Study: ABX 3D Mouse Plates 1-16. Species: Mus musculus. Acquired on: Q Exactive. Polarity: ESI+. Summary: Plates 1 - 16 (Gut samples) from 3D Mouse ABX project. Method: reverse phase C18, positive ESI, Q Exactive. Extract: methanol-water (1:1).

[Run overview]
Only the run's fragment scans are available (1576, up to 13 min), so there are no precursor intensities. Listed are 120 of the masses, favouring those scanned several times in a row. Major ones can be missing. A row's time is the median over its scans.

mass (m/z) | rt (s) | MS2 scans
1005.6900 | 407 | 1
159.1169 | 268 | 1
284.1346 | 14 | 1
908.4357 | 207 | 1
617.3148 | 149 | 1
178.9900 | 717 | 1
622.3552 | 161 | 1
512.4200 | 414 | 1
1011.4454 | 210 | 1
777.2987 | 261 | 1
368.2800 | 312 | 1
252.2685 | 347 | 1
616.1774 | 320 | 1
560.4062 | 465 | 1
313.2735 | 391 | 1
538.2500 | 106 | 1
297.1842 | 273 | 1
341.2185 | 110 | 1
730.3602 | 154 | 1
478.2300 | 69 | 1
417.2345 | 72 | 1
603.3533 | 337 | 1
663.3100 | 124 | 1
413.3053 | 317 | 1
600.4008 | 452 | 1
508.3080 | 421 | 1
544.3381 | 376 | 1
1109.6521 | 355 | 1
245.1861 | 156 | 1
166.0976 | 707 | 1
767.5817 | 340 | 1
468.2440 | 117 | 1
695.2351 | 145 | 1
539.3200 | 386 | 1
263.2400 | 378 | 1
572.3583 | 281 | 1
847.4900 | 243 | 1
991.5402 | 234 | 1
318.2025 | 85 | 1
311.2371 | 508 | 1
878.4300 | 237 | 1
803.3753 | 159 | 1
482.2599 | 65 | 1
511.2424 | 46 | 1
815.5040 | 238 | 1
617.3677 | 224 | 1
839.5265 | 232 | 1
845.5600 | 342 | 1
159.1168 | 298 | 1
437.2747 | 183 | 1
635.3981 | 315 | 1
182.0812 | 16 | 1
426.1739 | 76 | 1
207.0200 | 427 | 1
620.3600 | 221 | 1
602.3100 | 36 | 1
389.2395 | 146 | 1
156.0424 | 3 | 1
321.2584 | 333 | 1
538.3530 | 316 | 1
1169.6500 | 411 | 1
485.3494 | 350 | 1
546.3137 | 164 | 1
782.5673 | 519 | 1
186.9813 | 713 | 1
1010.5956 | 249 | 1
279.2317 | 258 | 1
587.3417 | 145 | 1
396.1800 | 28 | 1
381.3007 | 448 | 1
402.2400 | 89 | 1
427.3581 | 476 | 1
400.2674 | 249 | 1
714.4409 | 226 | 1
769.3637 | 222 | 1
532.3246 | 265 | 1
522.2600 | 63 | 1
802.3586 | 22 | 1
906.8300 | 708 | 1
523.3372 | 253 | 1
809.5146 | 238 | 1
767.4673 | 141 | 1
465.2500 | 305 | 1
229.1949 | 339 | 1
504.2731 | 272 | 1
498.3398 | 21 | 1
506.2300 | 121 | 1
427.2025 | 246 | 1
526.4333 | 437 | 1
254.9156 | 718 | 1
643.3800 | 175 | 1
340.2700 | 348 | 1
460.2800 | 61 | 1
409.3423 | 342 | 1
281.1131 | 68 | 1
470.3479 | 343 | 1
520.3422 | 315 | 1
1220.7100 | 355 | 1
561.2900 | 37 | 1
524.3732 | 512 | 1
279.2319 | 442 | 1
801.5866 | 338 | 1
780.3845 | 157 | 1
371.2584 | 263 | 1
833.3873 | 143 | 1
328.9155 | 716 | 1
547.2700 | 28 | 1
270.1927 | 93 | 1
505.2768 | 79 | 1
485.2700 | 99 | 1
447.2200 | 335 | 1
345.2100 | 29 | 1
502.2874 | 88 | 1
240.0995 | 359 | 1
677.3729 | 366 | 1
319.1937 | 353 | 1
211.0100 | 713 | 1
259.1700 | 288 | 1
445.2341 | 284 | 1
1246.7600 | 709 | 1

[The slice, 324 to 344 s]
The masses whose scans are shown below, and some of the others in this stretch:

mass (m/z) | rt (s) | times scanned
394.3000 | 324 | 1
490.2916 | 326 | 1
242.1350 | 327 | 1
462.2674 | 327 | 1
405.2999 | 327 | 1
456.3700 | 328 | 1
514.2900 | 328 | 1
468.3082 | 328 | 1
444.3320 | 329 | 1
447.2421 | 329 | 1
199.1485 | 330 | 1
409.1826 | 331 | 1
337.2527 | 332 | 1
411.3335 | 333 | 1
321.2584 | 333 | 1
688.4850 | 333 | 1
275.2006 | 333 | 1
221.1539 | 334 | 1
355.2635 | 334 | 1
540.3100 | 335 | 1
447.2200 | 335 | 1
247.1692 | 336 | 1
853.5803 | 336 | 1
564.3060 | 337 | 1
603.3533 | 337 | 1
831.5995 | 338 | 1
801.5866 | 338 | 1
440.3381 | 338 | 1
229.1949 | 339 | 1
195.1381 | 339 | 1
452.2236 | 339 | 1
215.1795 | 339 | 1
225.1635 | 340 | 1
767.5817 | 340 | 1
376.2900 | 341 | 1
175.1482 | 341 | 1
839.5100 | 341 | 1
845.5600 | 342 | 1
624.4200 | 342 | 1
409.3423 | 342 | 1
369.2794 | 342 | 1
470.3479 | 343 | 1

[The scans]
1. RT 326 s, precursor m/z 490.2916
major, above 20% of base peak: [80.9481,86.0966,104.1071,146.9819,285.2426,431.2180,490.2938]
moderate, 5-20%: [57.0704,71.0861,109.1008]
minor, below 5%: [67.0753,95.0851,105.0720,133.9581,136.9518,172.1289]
Tentative: LPC 14:0 (C22H46NO7P, [M+Na]+).
Peaks: m/z 86.0966 C5H12N+ | m/z 104.1071 C5H14NO+ | m/z 146.9819 C2H5NaO4P+ | m/z 285.2426 C17H33O3+ | m/z 431.2180 C19H37NaO7P+ | m/z 490.2938 precursor

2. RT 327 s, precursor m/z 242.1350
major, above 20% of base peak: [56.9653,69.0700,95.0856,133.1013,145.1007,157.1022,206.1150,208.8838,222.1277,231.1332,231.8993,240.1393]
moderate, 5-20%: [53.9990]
Precursor loses 2 H2O to 206.1150. By mass alone: 69.0700 C5H9+.

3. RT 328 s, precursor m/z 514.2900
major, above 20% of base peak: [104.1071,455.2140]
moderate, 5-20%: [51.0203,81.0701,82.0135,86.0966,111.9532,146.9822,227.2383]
[M+Na]+ of LPC 16:2, C24H46NO7P. Confidence 0.97.
Peaks: m/z 81.0701 C6H9+ | m/z 86.0966 C5H12N+ | m/z 104.1071 C5H14NO+ | m/z 146.9822 C2H5NaO4P+

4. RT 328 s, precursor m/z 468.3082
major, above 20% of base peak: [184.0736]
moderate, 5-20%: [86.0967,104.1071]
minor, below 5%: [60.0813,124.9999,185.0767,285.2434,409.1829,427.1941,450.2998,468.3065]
Appears at about the same time as scan 1, and together they fit one molecule, C22H46NO7P, as [M+Na]+ there and [M+H]+ here. lysophosphatidylcholine; LPC 14:0; C22H46NO7P; [M+H]+. Branching and the place of the chain on the backbone are not determined.
Peaks: m/z 86.0967 C5H12N+ | m/z 104.1071 C5H14NO+ | m/z 124.9999 C2H6O4P+ | m/z 184.0736 C5H15NO4P+ | m/z 468.3065 precursor

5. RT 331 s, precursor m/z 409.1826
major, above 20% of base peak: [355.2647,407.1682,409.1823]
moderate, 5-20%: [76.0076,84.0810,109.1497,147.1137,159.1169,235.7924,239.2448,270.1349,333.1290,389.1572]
By mass alone: 159.1169 C12H15+, 84.0810 C5H10N+.

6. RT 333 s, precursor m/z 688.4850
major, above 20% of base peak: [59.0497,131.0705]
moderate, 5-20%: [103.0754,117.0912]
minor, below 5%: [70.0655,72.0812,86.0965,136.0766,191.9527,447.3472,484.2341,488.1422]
Ion C33H70NO13+, likely [M+NH4]+ of C33H66O13; structure open. Confidence 0.96.
Candidates for C33H66O13 [M+NH4]+, with the chance of each: CC(O)COC(C)COC(C)COC(C)COC(C)COC(C)COC(C)COC(C)COC(C)COC(C)COC(C)C(=O)O (in silico) (10%) | CC(O)COC(C)COC(C)COC(C)COC(C)COC(C)COC(C)COC(C)COC(C)COC(C)COCCC(=O)O (8%) | other (82%)
Peaks: m/z 59.0497 C3H7O+ | m/z 103.0754 C5H11O2+ | m/z 117.0912 C6H13O2+ | m/z 131.0705 C6H11O3+

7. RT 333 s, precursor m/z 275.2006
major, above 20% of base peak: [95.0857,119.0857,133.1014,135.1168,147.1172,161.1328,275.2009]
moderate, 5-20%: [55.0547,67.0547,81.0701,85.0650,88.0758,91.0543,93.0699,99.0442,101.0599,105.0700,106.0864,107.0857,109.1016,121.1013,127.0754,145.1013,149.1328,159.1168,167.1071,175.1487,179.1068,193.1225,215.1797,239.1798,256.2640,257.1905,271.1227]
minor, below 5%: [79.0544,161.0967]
Composition C18H27O2+; not identified further. Confidence 1.00.
Peaks: m/z 55.0547 C4H7+ | m/z 67.0547 C5H7+ | m/z 79.0544 C6H7+ | m/z 81.0701 C6H9+ | m/z 85.0650 C5H9O+ | m/z 91.0543 C7H7+ | m/z 93.0699 C7H9+ | m/z 95.0857 C7H11+ | m/z 99.0442 C5H7O2+ | m/z 101.0599 C5H9O2+ | m/z 105.0700 C8H9+ | m/z 107.0857 C8H11+ | m/z 109.1016 C8H13+ | m/z 119.0857 C9H11+ | m/z 121.1013 C9H13+ | m/z 127.0754 C7H11O2+ | m/z 133.1014 C10H13+ | m/z 135.1168 C10H15+ | m/z 145.1013 C11H13+ | m/z 147.1172 C11H15+ | m/z 149.1328 C11H17+ | m/z 159.1168 C12H15+ | m/z 161.0967 C11H13O+ | m/z 161.1328 C12H17+ | m/z 167.1071 C10H15O2+ | m/z 175.1487 C13H19+ | m/z 179.1068 C11H15O2+ | m/z 193.1225 C12H17O2+ | m/z 215.1797 C16H23+ | m/z 239.1798 C18H23+ | m/z 257.1905 C18H25O+ | m/z 275.2009 precursor

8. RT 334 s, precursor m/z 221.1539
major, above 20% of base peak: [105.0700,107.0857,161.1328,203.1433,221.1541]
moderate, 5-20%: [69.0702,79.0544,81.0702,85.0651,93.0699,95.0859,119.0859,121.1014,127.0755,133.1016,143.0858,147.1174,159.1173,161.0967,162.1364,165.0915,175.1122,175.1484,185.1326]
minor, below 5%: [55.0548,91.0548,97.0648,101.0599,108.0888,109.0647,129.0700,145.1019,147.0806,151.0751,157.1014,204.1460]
Composition C14H21O2+; not identified further. Confidence 1.00.
Peaks: m/z 69.0702 C5H9+ | m/z 79.0544 C6H7+ | m/z 81.0702 C6H9+ | m/z 85.0651 C5H9O+ | m/z 93.0699 C7H9+ | m/z 95.0859 C7H11+ | m/z 105.0700 C8H9+ | m/z 107.0857 C8H11+ | m/z 119.0859 C9H11+ | m/z 121.1014 C9H13+ | m/z 127.0755 C7H11O2+ | m/z 133.1016 C10H13+ | m/z 143.0858 C11H11+ | m/z 147.1174 C11H15+ | m/z 159.1173 C12H15+ | m/z 161.0967 C11H13O+ | m/z 161.1328 C12H17+ | m/z 165.0915 C10H13O2+ | m/z 175.1122 C12H15O+ | m/z 175.1484 C13H19+ | m/z 185.1326 C14H17+ | m/z 203.1433 C14H19O+ | m/z 221.1541 precursor

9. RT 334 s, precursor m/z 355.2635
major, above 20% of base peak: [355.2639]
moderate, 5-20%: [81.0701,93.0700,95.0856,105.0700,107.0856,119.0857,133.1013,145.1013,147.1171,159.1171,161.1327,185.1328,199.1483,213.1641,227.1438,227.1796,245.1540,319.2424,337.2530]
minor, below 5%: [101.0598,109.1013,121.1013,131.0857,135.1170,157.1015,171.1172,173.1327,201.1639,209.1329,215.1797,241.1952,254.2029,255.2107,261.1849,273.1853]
Composition C24H35O2+; not identified further. Confidence 1.00.
Peaks: m/z 81.0701 C6H9+ | m/z 93.0700 C7H9+ | m/z 95.0856 C7H11+ | m/z 101.0598 C5H9O2+ | m/z 105.0700 C8H9+ | m/z 107.0856 C8H11+ | m/z 109.1013 C8H13+ | m/z 119.0857 C9H11+ | m/z 121.1013 C9H13+ | m/z 131.0857 C10H11+ | m/z 133.1013 C10H13+ | m/z 135.1170 C10H15+ | m/z 145.1013 C11H13+ | m/z 147.1171 C11H15+ | m/z 157.1015 C12H13+ | m/z 159.1171 C12H15+ | m/z 161.1327 C12H17+ | m/z 171.1172 C13H15+ | m/z 173.1327 C13H17+ | m/z 185.1328 C14H17+ | m/z 199.1483 C15H19+ | m/z 201.1639 C15H21+ | m/z 209.1329 C16H17+ | m/z 213.1641 C16H21+ | m/z 215.1797 C16H23+ | m/z 227.1438 C16H19O+ | m/z 227.1796 C17H23+ | m/z 241.1952 C18H25+ | m/z 245.1540 C16H21O2+ | m/z 254.2029 C19H26+• | m/z 255.2107 C19H27+ | m/z 261.1849 C17H25O2+ | m/z 273.1853 C18H25O2+ | m/z 319.2424 C24H31+ | m/z 337.2530 C24H33O+ | m/z 355.2639 precursor

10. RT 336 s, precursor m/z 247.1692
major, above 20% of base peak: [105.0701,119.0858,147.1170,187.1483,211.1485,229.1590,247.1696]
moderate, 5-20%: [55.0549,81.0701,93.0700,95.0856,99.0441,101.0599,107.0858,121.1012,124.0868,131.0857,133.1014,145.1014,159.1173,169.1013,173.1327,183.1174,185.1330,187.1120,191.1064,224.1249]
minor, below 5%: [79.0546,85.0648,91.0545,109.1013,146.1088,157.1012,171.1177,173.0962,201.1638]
Composition C16H23O2+; not identified further. Confidence 1.00.
Peaks: m/z 55.0549 C4H7+ | m/z 79.0546 C6H7+ | m/z 81.0701 C6H9+ | m/z 85.0648 C5H9O+ | m/z 91.0545 C7H7+ | m/z 93.0700 C7H9+ | m/z 95.0856 C7H11+ | m/z 99.0441 C5H7O2+ | m/z 101.0599 C5H9O2+ | m/z 105.0701 C8H9+ | m/z 107.0858 C8H11+ | m/z 109.1013 C8H13+ | m/z 119.0858 C9H11+ | m/z 121.1012 C9H13+ | m/z 131.0857 C10H11+ | m/z 133.1014 C10H13+ | m/z 145.1014 C11H13+ | m/z 147.1170 C11H15+ | m/z 157.1012 C12H13+ | m/z 159.1173 C12H15+ | m/z 169.1013 C13H13+ | m/z 171.1177 C13H15+ | m/z 173.0962 C12H13O+ | m/z 173.1327 C13H17+ | m/z 183.1174 C14H15+ | m/z 185.1330 C14H17+ | m/z 187.1120 C13H15O+ | m/z 187.1483 C14H19+ | m/z 191.1064 C12H15O2+ | m/z 201.1638 C15H21+ | m/z 211.1485 C16H19+ | m/z 229.1590 C16H21O+ | m/z 247.1696 precursor

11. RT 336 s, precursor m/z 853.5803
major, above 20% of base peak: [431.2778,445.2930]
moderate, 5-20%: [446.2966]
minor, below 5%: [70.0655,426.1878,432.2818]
Best ion formula, uncertain: C49H82NaO10+. Another ion of the same compound would help confirm this. Confidence 0.88.
Peaks: m/z 431.2778 C24H40NaO5+ | m/z 445.2930 C25H42NaO5+

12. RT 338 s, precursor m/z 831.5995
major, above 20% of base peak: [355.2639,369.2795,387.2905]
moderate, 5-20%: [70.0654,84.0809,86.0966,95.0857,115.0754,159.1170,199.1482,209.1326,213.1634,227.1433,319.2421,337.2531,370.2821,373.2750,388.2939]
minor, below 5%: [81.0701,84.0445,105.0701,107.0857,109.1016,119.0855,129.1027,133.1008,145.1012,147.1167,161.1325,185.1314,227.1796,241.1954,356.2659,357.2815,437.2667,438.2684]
By mass alone: 159.1170 C12H15+, 115.0754 C6H11O2+, 95.0857 C7H11+, 86.0966 C5H12N+, 84.0809 C5H10N+, 70.0654 C4H8N+.

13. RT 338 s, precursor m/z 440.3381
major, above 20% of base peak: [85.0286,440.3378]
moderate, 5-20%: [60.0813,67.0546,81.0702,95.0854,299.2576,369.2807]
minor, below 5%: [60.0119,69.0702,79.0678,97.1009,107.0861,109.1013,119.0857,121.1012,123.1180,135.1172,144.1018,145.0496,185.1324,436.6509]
Fragments are those of a acylcarnitine. Mass fits CAR 18:2;O, C25H45NO5, as [M+H]+.
Peaks: m/z 60.0813 C3H10N+ | m/z 67.0546 C5H7+ | m/z 81.0702 C6H9+ | m/z 85.0286 C4H5O2+ | m/z 95.0854 C7H11+ | m/z 109.1013 C8H13+ | m/z 121.1012 C9H13+ | m/z 135.1172 C10H15+ | m/z 299.2576 C18H35O3+ | m/z 369.2807 C25H37O2+ | m/z 440.3378 precursor

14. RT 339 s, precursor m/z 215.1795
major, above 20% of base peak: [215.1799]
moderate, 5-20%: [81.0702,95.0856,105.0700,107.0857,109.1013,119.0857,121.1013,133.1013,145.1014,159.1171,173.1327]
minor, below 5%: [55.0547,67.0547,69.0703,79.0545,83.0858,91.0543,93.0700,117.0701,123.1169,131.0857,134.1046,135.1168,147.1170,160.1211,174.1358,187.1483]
Composition C16H23+; not identified further. Confidence 1.00.
Peaks: m/z 55.0547 C4H7+ | m/z 67.0547 C5H7+ | m/z 69.0703 C5H9+ | m/z 79.0545 C6H7+ | m/z 81.0702 C6H9+ | m/z 83.0858 C6H11+ | m/z 91.0543 C7H7+ | m/z 93.0700 C7H9+ | m/z 95.0856 C7H11+ | m/z 105.0700 C8H9+ | m/z 107.0857 C8H11+ | m/z 109.1013 C8H13+ | m/z 117.0701 C9H9+ | m/z 119.0857 C9H11+ | m/z 121.1013 C9H13+ | m/z 123.1169 C9H15+ | m/z 131.0857 C10H11+ | m/z 133.1013 C10H13+ | m/z 135.1168 C10H15+ | m/z 145.1014 C11H13+ | m/z 147.1170 C11H15+ | m/z 159.1171 C12H15+ | m/z 173.1327 C13H17+ | m/z 187.1483 C14H19+ | m/z 215.1799 precursor

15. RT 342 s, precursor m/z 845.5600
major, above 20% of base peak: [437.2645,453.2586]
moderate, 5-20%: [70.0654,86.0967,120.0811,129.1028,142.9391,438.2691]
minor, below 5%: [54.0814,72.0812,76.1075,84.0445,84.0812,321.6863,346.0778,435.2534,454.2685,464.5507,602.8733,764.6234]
By mass alone: 129.1028 C6H13N2O+, 120.0811 C8H10N+, 86.0967 C5H12N+, 70.0654 C4H8N+.

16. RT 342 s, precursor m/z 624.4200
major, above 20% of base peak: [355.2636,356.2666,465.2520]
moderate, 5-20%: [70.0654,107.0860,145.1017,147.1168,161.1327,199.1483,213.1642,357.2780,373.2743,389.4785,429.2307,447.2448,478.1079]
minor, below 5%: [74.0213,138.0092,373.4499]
By mass alone: 161.1327 C12H17+, 147.1168 C11H15+, 145.1017 C11H13+, 107.0860 C8H11+, 70.0654 C4H8N+.

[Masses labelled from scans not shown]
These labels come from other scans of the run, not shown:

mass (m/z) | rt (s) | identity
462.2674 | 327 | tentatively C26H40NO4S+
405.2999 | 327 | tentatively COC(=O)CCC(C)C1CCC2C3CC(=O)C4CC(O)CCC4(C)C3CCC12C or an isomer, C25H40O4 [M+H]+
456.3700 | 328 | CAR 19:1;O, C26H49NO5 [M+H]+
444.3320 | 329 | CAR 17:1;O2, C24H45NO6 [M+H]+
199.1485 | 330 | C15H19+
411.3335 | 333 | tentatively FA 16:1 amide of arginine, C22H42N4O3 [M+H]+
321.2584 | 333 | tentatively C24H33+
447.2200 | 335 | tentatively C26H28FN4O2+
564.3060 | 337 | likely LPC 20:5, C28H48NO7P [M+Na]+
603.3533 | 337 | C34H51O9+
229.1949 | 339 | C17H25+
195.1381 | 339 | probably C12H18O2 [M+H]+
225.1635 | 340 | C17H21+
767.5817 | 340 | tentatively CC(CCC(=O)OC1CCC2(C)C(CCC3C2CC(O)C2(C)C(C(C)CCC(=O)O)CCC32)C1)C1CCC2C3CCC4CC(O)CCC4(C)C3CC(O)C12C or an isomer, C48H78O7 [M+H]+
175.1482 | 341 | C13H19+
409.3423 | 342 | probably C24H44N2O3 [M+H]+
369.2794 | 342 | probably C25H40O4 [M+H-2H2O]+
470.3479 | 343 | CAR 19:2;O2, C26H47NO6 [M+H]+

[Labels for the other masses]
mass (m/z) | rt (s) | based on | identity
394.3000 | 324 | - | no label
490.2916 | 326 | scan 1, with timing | probably [M+Na]+ of the molecule that gives 468.3082 (LPC 14:0)
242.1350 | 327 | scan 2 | no label
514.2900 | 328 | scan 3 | LPC 16:2, C24H46NO7P [M+Na]+
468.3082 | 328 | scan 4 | LPC 14:0, C22H46NO7P [M+H]+
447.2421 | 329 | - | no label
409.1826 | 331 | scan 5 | no label
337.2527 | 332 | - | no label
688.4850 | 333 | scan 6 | probably C33H66O13 [M+NH4]+
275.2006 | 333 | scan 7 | C18H27O2+
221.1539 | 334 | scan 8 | C14H21O2+
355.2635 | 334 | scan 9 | C24H35O2+
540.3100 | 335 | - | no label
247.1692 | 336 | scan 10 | C16H23O2+
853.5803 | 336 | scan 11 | tentatively C49H82NaO10+
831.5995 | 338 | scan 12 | no label
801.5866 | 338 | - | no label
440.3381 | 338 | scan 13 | CAR 18:2;O, C25H45NO5 [M+H]+
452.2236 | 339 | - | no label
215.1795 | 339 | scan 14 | C16H23+
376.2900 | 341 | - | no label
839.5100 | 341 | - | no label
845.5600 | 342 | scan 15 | no label
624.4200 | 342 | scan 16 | no label

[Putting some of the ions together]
- At 328 s, 2 masses probably come from one molecule, LPC 14:0 (C22H46NO7P): 468.3082 [M+H]+ and 490.2916 [M+Na]+.